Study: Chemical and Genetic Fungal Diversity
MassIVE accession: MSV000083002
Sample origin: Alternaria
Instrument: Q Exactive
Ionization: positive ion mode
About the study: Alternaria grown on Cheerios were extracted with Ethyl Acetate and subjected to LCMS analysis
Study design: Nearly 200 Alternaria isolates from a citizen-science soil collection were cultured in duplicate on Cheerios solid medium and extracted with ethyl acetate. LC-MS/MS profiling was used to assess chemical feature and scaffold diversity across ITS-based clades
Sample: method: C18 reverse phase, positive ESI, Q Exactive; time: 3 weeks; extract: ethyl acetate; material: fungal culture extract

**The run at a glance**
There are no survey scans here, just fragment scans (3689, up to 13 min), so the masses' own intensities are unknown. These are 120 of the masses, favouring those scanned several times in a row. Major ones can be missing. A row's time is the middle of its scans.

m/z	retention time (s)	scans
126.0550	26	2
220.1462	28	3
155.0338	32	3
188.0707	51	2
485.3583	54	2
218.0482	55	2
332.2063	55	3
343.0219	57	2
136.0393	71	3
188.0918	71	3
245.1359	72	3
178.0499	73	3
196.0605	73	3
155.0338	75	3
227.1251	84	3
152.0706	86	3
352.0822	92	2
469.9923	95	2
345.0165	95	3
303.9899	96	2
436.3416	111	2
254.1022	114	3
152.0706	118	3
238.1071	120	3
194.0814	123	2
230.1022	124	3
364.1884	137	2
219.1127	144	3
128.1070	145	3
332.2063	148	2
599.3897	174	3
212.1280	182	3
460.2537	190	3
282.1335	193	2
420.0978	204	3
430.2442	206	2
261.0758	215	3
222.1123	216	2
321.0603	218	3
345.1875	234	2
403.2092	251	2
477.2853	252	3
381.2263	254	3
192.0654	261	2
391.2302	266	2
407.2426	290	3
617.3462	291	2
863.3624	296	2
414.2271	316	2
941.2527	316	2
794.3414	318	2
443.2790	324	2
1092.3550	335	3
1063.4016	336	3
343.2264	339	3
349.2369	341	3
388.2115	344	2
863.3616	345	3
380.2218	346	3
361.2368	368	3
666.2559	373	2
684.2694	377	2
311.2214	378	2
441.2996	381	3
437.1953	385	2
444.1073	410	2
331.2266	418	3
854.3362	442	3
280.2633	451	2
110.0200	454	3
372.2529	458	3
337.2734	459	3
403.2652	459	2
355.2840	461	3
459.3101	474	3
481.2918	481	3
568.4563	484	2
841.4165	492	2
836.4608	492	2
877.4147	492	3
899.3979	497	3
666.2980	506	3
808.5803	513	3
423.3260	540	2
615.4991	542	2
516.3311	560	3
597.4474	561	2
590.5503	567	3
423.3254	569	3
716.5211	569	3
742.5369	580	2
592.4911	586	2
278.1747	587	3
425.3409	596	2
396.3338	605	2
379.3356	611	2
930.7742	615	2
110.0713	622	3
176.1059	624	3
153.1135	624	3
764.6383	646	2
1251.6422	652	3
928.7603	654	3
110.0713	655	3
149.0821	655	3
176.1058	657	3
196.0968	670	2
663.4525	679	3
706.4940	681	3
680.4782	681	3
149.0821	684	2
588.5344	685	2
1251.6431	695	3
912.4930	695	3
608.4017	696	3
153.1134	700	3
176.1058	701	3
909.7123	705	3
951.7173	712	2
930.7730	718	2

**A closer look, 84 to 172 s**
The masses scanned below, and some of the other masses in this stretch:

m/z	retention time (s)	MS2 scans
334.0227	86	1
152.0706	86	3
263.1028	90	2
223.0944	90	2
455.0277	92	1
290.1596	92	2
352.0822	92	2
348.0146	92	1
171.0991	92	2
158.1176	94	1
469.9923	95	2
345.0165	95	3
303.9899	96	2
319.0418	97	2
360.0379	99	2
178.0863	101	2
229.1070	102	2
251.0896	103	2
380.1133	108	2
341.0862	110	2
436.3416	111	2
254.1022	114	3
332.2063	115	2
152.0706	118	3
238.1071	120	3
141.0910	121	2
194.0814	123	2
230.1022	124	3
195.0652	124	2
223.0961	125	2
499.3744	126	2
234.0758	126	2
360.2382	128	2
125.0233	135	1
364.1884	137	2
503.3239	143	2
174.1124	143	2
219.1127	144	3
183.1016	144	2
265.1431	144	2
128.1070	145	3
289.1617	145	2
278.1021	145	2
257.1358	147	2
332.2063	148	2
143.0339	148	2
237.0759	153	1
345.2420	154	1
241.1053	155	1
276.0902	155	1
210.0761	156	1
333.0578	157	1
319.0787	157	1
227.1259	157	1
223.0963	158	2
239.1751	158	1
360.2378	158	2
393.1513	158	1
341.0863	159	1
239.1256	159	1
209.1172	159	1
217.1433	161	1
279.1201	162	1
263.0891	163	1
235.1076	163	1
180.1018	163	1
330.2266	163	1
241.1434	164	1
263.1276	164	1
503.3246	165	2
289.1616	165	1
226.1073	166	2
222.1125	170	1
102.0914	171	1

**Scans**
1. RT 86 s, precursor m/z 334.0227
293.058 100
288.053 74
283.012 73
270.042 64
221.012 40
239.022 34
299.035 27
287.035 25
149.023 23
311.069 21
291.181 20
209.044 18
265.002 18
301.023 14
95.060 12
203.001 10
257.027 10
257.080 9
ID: Likely metal adduct ion. Estimated probability 0.63.

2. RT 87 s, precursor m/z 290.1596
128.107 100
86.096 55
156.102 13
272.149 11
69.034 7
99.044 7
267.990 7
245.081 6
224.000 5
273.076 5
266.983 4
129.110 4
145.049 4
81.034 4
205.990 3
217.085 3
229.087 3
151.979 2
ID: Ion C13H24NO6+, likely [M+H]+ of C13H23NO6; structure open. Estimated probability 0.90.
Fragment ions: m/z 69.034 C4H5O+; m/z 86.096 C5H12N+; m/z 99.044 C5H7O2+; m/z 128.107 C7H14NO+; m/z 156.102 C8H14NO2+; m/z 272.149 C13H22NO5+

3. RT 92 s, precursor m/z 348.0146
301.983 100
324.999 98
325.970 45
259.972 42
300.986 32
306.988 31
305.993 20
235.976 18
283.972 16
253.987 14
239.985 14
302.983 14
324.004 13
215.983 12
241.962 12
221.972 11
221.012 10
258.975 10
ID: Likely inorganic or metal-containing ion. Estimated probability 0.65.

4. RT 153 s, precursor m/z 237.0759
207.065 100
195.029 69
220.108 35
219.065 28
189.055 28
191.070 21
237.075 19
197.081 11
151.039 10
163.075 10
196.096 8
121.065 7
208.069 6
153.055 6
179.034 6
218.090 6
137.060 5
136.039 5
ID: Ion C12H13O5+, likely [M+H]+ of C12H12O5; structure open. Estimated probability 0.75.
Fragment ions: m/z 121.065 C8H9O+; m/z 137.060 C8H9O2+; m/z 151.039 C8H7O3+; m/z 153.055 C8H9O3+; m/z 163.075 C10H11O2+; m/z 179.034 C9H7O4+; m/z 189.055 C11H9O3+; m/z 191.070 C11H11O3+; m/z 195.029 C9H7O5+; m/z 207.065 C11H11O4+; m/z 219.065 C12H11O4+; m/z 237.075 C12H13O5+ precursor

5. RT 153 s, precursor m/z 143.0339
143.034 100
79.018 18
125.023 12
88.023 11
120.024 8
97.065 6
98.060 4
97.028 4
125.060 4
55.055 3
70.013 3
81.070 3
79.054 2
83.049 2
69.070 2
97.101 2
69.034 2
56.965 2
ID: Ion C6H7O4+, likely [M+H]+ of C6H6O4; structure open.

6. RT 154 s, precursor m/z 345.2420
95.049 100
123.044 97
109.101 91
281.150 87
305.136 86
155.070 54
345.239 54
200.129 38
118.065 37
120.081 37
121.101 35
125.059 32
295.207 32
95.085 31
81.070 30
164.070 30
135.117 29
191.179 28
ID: By mass alone: 155.070 C8H11O3+, 135.117 C10H15+, 125.059 C7H9O2+, 123.044 C7H7O2+, 121.101 C9H13+, 120.081 C8H10N+, 118.065 C8H8N+, 109.101 C8H13+, 95.085 C7H11+, 95.049 C6H7O+, 81.070 C6H9+.

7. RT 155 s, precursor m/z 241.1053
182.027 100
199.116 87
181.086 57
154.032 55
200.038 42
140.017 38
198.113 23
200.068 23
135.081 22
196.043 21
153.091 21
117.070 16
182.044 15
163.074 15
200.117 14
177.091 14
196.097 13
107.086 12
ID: By mass alone: 135.081 C9H11O+, 117.070 C9H9+, 107.086 C8H11+.

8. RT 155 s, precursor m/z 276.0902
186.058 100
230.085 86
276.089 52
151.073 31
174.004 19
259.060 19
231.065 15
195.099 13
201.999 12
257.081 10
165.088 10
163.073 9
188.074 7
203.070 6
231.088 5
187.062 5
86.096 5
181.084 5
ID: Likely calcium adduct ion: CaC13H18NO3+. Estimated probability 0.56.

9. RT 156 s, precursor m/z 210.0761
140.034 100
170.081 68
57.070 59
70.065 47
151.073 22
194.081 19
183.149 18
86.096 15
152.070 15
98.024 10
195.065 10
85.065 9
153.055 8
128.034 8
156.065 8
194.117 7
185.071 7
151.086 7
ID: Ion formula probably C10H12NO4+. Estimated probability 0.63.
Fragment ions: m/z 57.070 C4H9+; m/z 70.065 C4H8N+; m/z 85.065 C5H9O+; m/z 98.024 C4H4NO2+; m/z 128.034 C5H6NO3+; m/z 140.034 C6H6NO3+; m/z 152.070 C8H10NO2+; m/z 153.055 C8H9O3+; m/z 156.065 C7H10NO3+

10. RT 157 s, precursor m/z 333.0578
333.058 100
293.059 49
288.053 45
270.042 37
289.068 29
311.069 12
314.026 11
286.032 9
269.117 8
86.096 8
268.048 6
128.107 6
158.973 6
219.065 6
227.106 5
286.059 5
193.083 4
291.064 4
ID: Precursor loses CO2 to 289.068. By mass alone: 128.107 C7H14NO+, 86.096 C5H12N+.

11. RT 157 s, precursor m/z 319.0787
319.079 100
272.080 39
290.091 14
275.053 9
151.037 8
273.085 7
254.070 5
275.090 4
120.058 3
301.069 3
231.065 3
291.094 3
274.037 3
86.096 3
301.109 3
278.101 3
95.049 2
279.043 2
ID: Ion C14H16NaO7+, likely [M+Na]+ of C14H16O7; structure open.

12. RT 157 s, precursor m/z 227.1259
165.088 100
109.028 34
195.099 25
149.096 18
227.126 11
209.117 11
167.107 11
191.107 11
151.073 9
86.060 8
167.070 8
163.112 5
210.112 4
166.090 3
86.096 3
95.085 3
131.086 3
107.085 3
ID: Precursor loses CH4O to 195.099. By mass alone: 149.096 C10H13O+, 109.028 C6H5O2+.

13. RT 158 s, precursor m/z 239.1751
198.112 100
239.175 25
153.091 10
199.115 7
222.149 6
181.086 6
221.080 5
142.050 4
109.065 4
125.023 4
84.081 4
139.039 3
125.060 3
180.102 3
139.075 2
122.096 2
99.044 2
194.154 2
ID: Ion formula probably C13H23N2O2+. Another ion of the same compound would help confirm this. Much of the strong signal is not assigned to this ion.

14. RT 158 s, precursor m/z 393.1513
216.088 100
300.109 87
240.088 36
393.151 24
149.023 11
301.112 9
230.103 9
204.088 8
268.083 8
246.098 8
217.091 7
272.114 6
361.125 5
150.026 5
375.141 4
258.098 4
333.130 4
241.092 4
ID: [M+H]+ of C16H20N6O6; best candidate, uncertain: COC(=O)NC(C(=O)OC)C(O)Cc1c(C)nc2n(C)c3nc[nH]c3c(=O)n12. Estimated probability 0.67. Class: Carboxylic acids and derivatives.
Possible structures for C16H20N6O6 [M+H]+ (probability): COC(=O)NC(C(=O)OC)C(O)Cc1c(C)nc2n(C)c3nc[nH]c3c(=O)n12: 67%; COC(=O)NC(CC(O)c1c(C)nc2n(C)c3nc[nH]c3c(=O)n12)C(=O)OC (in silico): 3%; something else: 30%
Fragment ions: m/z 149.023 C8H5O3+; m/z 204.088 C9H10N5O+; m/z 216.088 C10H10N5O+; m/z 230.103 C11H12N5O+; m/z 240.088 C12H10N5O+; m/z 246.098 C11H12N5O2+; m/z 258.098 C12H12N5O2+; m/z 268.083 C13H10N5O2+; m/z 272.114 C13H14N5O2+; m/z 300.109 C14H14N5O3+; m/z 361.125 C15H17N6O5+; m/z 375.141 C16H19N6O5+; m/z 393.151 C16H21N6O6+ precursor

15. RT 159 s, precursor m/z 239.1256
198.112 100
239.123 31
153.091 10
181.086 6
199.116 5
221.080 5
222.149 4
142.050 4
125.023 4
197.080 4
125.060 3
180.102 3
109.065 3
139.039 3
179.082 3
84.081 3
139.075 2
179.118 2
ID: Ion formula C11H20NaO4+; adduct and structure open. Another ion of the same compound would help confirm this. Much of the strong signal is not assigned to this ion.

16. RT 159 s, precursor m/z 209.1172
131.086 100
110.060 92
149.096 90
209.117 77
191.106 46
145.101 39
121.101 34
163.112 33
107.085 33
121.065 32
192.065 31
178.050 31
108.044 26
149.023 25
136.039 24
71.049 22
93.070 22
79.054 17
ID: Precursor loses H2O to 191.106, CH2O2 to 163.112, C2H4O2 to 149.096, CH2O2 + H2O to 145.101. By mass alone: 163.112 C11H15O+, 149.096 C10H13O+, 145.101 C11H13+, 131.086 C10H11+, 121.101 C9H13+, 121.065 C8H9O+, 107.085 C8H11+, 93.070 C7H9+, 79.054 C6H7+, 71.049 C4H7O+.

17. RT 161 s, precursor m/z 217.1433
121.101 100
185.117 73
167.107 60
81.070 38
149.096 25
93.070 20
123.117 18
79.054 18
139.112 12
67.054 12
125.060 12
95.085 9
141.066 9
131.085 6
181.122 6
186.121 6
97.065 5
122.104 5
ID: Ion C11H21O4+, likely [M+H]+ of C11H20O4; structure open. Estimated probability 0.98.
Fragment ions: m/z 67.054 C5H7+; m/z 79.054 C6H7+; m/z 81.070 C6H9+; m/z 93.070 C7H9+; m/z 95.085 C7H11+; m/z 97.065 C6H9O+; m/z 121.101 C9H13+; m/z 123.117 C9H15+; m/z 131.085 C10H11+; m/z 139.112 C9H15O+; m/z 149.096 C10H13O+; m/z 167.107 C10H15O2+; m/z 181.122 C11H17O2+; m/z 185.117 C10H17O3+

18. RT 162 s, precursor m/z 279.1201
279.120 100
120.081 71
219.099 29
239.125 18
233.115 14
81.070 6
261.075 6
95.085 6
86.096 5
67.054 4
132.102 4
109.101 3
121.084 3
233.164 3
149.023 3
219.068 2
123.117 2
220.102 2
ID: Precursor loses CH2O2 to 233.115, C2H4O2 to 219.099. By mass alone: 132.102 C6H14NO2+, 120.081 C8H10N+, 95.085 C7H11+, 86.096 C5H12N+, 81.070 C6H9+, 67.054 C5H7+.

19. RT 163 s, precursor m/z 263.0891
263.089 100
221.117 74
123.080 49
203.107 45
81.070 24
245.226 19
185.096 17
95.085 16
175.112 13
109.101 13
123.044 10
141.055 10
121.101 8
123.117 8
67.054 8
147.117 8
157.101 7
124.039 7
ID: Ion C12H16NaO5+, likely [M+Na]+ of C12H16O5; structure open. This scan alone may not settle the call. Estimated probability 0.82.
Fragment ions: m/z 67.054 C5H7+; m/z 81.070 C6H9+; m/z 95.085 C7H11+; m/z 109.101 C8H13+; m/z 121.101 C9H13+; m/z 123.044 C7H7O2+; m/z 123.080 C8H11O+; m/z 123.117 C9H15+; m/z 141.055 C7H9O3+; m/z 263.089 C12H16NaO5+ precursor

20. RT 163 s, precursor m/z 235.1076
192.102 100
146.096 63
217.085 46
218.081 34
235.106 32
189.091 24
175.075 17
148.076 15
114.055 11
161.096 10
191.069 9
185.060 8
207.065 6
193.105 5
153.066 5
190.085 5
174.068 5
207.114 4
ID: Ion C12H15N2O3+, likely [M+H]+ of C12H14N2O3; structure open. Estimated probability 0.85.
Fragment ions: m/z 114.055 C5H8NO2+; m/z 146.096 C10H12N+; m/z 148.076 C9H10NO+; m/z 153.066 C7H9N2O2+; m/z 161.096 C11H13O+; m/z 175.075 C11H11O2+; m/z 192.102 C11H14NO2+; m/z 207.114 C11H15N2O2+; m/z 218.081 C12H12NO3+; m/z 235.106 C12H15N2O3+ precursor

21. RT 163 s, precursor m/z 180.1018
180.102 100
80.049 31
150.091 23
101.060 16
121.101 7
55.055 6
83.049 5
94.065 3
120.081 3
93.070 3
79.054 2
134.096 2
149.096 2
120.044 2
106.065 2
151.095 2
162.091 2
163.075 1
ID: Ion formula C10H14NO2+; adduct and structure open. Estimated probability 0.99.
Fragment ions: m/z 55.055 C4H7+; m/z 79.054 C6H7+; m/z 80.049 C5H6N+; m/z 83.049 C5H7O+; m/z 93.070 C7H9+; m/z 94.065 C6H8N+; m/z 101.060 C5H9O2+; m/z 106.065 C7H8N+; m/z 120.044 C7H6NO+; m/z 120.081 C8H10N+; m/z 121.101 C9H13+; m/z 134.096 C9H12N+; m/z 150.091 C9H12NO+; m/z 162.091 C10H12NO+; m/z 163.075 C10H11O2+; m/z 180.102 C10H14NO2+ precursor

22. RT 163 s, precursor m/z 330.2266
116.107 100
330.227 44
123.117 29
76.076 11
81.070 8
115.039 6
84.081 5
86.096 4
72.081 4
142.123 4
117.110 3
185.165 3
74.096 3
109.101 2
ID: Ion C17H32NO5+, likely [M+H]+ of C17H31NO5; structure open. Estimated probability 0.96. Class: Fatty Acyls.
Possible structures for C17H31NO5 [M+H]+ (probability): COCCN1C(C)(C)CC(OC(=O)CCCC(=O)O)CC1(C)C (in silico): 9%; COCCN1C(C)(C)CC(OC(=O)CCC(=O)OC)CC1(C)C (in silico): 6%; something else: 85%
Fragment ions: m/z 72.081 C4H10N+; m/z 76.076 C3H10NO+; m/z 81.070 C6H9+; m/z 84.081 C5H10N+; m/z 86.096 C5H12N+; m/z 115.039 C5H7O3+; m/z 116.107 C6H14NO+; m/z 123.117 C9H15+; m/z 330.227 C17H32NO5+ precursor

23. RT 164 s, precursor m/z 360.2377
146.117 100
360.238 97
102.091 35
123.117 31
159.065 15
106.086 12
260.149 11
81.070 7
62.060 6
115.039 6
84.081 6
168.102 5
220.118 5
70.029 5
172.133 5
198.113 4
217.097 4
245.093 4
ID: Ion C18H34NO6+, likely [M+H]+ of C18H33NO6; structure open. Estimated probability 0.96.
Possible structures for C18H33NO6 [M+H]+ (probability): COC(=O)CCC(=O)OC1CC(C)(C)N(OCC(C)(C)O)C(C)(C)C1: 4%; CC(C)(O)CON1C(C)(C)CC(OC(=O)CCCC(=O)O)CC1(C)C: 3%; CC1(C)CC(O)CC(C)(C)N1CCOCCOC(=O)CCCC(=O)O (in silico): 3%; something else: 90%
Fragment ions: m/z 62.060 C2H8NO+; m/z 70.029 C3H4NO+; m/z 81.070 C6H9+; m/z 84.081 C5H10N+; m/z 102.091 C5H12NO+; m/z 106.086 C4H12NO2+; m/z 115.039 C5H7O3+; m/z 123.117 C9H15+; m/z 146.117 C7H16NO2+; m/z 159.065 C7H11O4+; m/z 168.102 C9H14NO2+; m/z 172.133 C9H18NO2+; m/z 198.113 C10H16NO3+; m/z 220.118 C9H18NO5+; m/z 260.149 C12H22NO5+; m/z 360.238 C18H34NO6+ precursor

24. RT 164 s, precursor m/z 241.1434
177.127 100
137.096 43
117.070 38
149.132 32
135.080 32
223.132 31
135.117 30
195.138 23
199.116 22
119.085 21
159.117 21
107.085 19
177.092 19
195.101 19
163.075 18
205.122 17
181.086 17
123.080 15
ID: Ion C13H21O4+, likely [M+H]+ of C13H20O4; structure open. Estimated probability 0.94.
Fragment ions: m/z 107.085 C8H11+; m/z 117.070 C9H9+; m/z 119.085 C9H11+; m/z 123.080 C8H11O+; m/z 135.080 C9H11O+; m/z 135.117 C10H15+; m/z 137.096 C9H13O+; m/z 149.132 C11H17+; m/z 159.117 C12H15+; m/z 163.075 C10H11O2+; m/z 177.092 C11H13O2+; m/z 177.127 C12H17O+; m/z 181.086 C10H13O3+; m/z 195.101 C11H15O3+; m/z 195.138 C12H19O2+; m/z 205.122 C13H17O2+; m/z 223.132 C13H19O3+

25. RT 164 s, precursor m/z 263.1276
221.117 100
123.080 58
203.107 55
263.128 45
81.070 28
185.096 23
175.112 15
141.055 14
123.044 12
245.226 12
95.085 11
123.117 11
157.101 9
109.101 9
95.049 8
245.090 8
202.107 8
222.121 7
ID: Ion formula C15H19O4+; adduct and structure open. Estimated probability 0.99.
Fragment ions: m/z 81.070 C6H9+; m/z 95.049 C6H7O+; m/z 95.085 C7H11+; m/z 109.101 C8H13+; m/z 123.044 C7H7O2+; m/z 123.080 C8H11O+; m/z 123.117 C9H15+; m/z 141.055 C7H9O3+; m/z 157.101 C12H13+; m/z 175.112 C12H15O+; m/z 185.096 C13H13O+; m/z 203.107 C13H15O2+; m/z 221.117 C13H17O3+; m/z 263.128 C15H19O4+ precursor

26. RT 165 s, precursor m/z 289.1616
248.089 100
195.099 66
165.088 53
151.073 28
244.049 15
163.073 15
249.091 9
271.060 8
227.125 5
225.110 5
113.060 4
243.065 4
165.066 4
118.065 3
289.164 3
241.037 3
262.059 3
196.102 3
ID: Ion formula probably C10H21N6O4+.

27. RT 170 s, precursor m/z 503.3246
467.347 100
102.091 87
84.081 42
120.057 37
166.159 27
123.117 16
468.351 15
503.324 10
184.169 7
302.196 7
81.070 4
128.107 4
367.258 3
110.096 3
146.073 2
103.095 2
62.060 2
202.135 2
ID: Precursor loses HCl to 467.347. By mass alone: 166.159 C11H20N+, 123.117 C9H15+, 102.091 C5H12NO+, 84.081 C5H10N+.

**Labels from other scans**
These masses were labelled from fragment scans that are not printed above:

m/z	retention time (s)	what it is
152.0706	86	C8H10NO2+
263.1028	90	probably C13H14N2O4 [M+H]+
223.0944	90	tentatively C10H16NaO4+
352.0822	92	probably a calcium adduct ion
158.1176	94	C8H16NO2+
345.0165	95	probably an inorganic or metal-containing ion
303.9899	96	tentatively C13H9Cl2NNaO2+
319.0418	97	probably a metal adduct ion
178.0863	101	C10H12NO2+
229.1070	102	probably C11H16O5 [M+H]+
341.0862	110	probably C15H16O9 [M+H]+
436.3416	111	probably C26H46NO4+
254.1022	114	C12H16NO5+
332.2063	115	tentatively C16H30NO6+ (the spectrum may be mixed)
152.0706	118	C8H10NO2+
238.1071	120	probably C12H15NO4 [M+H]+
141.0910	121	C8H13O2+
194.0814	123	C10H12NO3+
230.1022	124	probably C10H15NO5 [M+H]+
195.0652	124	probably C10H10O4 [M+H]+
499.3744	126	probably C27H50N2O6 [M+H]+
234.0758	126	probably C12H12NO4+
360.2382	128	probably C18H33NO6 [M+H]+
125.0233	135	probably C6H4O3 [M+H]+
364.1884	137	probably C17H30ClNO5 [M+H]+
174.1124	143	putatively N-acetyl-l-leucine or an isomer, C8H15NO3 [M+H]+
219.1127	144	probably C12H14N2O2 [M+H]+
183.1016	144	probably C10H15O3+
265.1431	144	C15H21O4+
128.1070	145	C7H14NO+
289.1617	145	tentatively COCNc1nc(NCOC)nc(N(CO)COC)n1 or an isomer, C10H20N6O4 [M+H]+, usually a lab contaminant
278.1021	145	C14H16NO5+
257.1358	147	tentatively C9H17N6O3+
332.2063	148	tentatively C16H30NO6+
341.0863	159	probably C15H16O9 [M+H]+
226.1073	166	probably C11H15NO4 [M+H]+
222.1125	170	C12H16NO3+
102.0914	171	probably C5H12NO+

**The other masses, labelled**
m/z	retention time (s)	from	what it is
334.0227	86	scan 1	probably a metal adduct ion
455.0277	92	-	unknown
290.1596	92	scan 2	probably C13H23NO6 [M+H]+
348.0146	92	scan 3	probably an inorganic or metal-containing ion
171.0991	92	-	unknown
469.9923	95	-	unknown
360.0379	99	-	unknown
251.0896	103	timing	probably [M+Na]+ of the molecule that gives 229.1070 (C11H16O5)
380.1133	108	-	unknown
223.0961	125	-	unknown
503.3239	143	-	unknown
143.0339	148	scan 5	probably C6H6O4 [M+H]+
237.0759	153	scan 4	probably C12H12O5 [M+H]+
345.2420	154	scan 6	unknown
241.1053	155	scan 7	unknown
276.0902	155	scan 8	probably a calcium adduct ion
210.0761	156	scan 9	tentatively C10H12NO4+
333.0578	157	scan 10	unknown
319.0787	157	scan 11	probably C14H16O7 [M+Na]+
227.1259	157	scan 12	unknown
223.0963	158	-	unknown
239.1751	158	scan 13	tentatively C13H23N2O2+ (the spectrum may be mixed)
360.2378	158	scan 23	probably C18H33NO6 [M+H]+
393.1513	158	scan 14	tentatively COC(=O)NC(C(=O)OC)C(O)Cc1c(C)nc2n(C)c3nc[nH]c3c(=O)n12, C16H20N6O6 [M+H]+
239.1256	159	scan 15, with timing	probably [M+Na]+ of the molecule that gives 217.1433 (C11H20O4)
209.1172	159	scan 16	unknown
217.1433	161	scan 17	probably C11H20O4 [M+H]+
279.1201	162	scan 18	unknown
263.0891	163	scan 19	probably C12H16O5 [M+Na]+
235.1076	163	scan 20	probably C12H14N2O3 [M+H]+
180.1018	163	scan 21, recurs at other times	C10H14NO2+ (perhaps background, or a peak's tail)
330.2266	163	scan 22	probably C17H31NO5 [M+H]+
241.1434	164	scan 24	probably C13H20O4 [M+H]+
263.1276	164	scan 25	C15H19O4+
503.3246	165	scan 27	unknown
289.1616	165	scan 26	tentatively C10H21N6O4+

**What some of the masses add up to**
- At 102 s, 2 masses probably come from one molecule, C11H16O5: 229.1070 [M+H]+ and 251.0896 [M+Na]+.
- At 161 s, 2 masses probably come from one molecule, C11H20O4: 217.1433 [M+H]+ and 239.1256 [M+Na]+.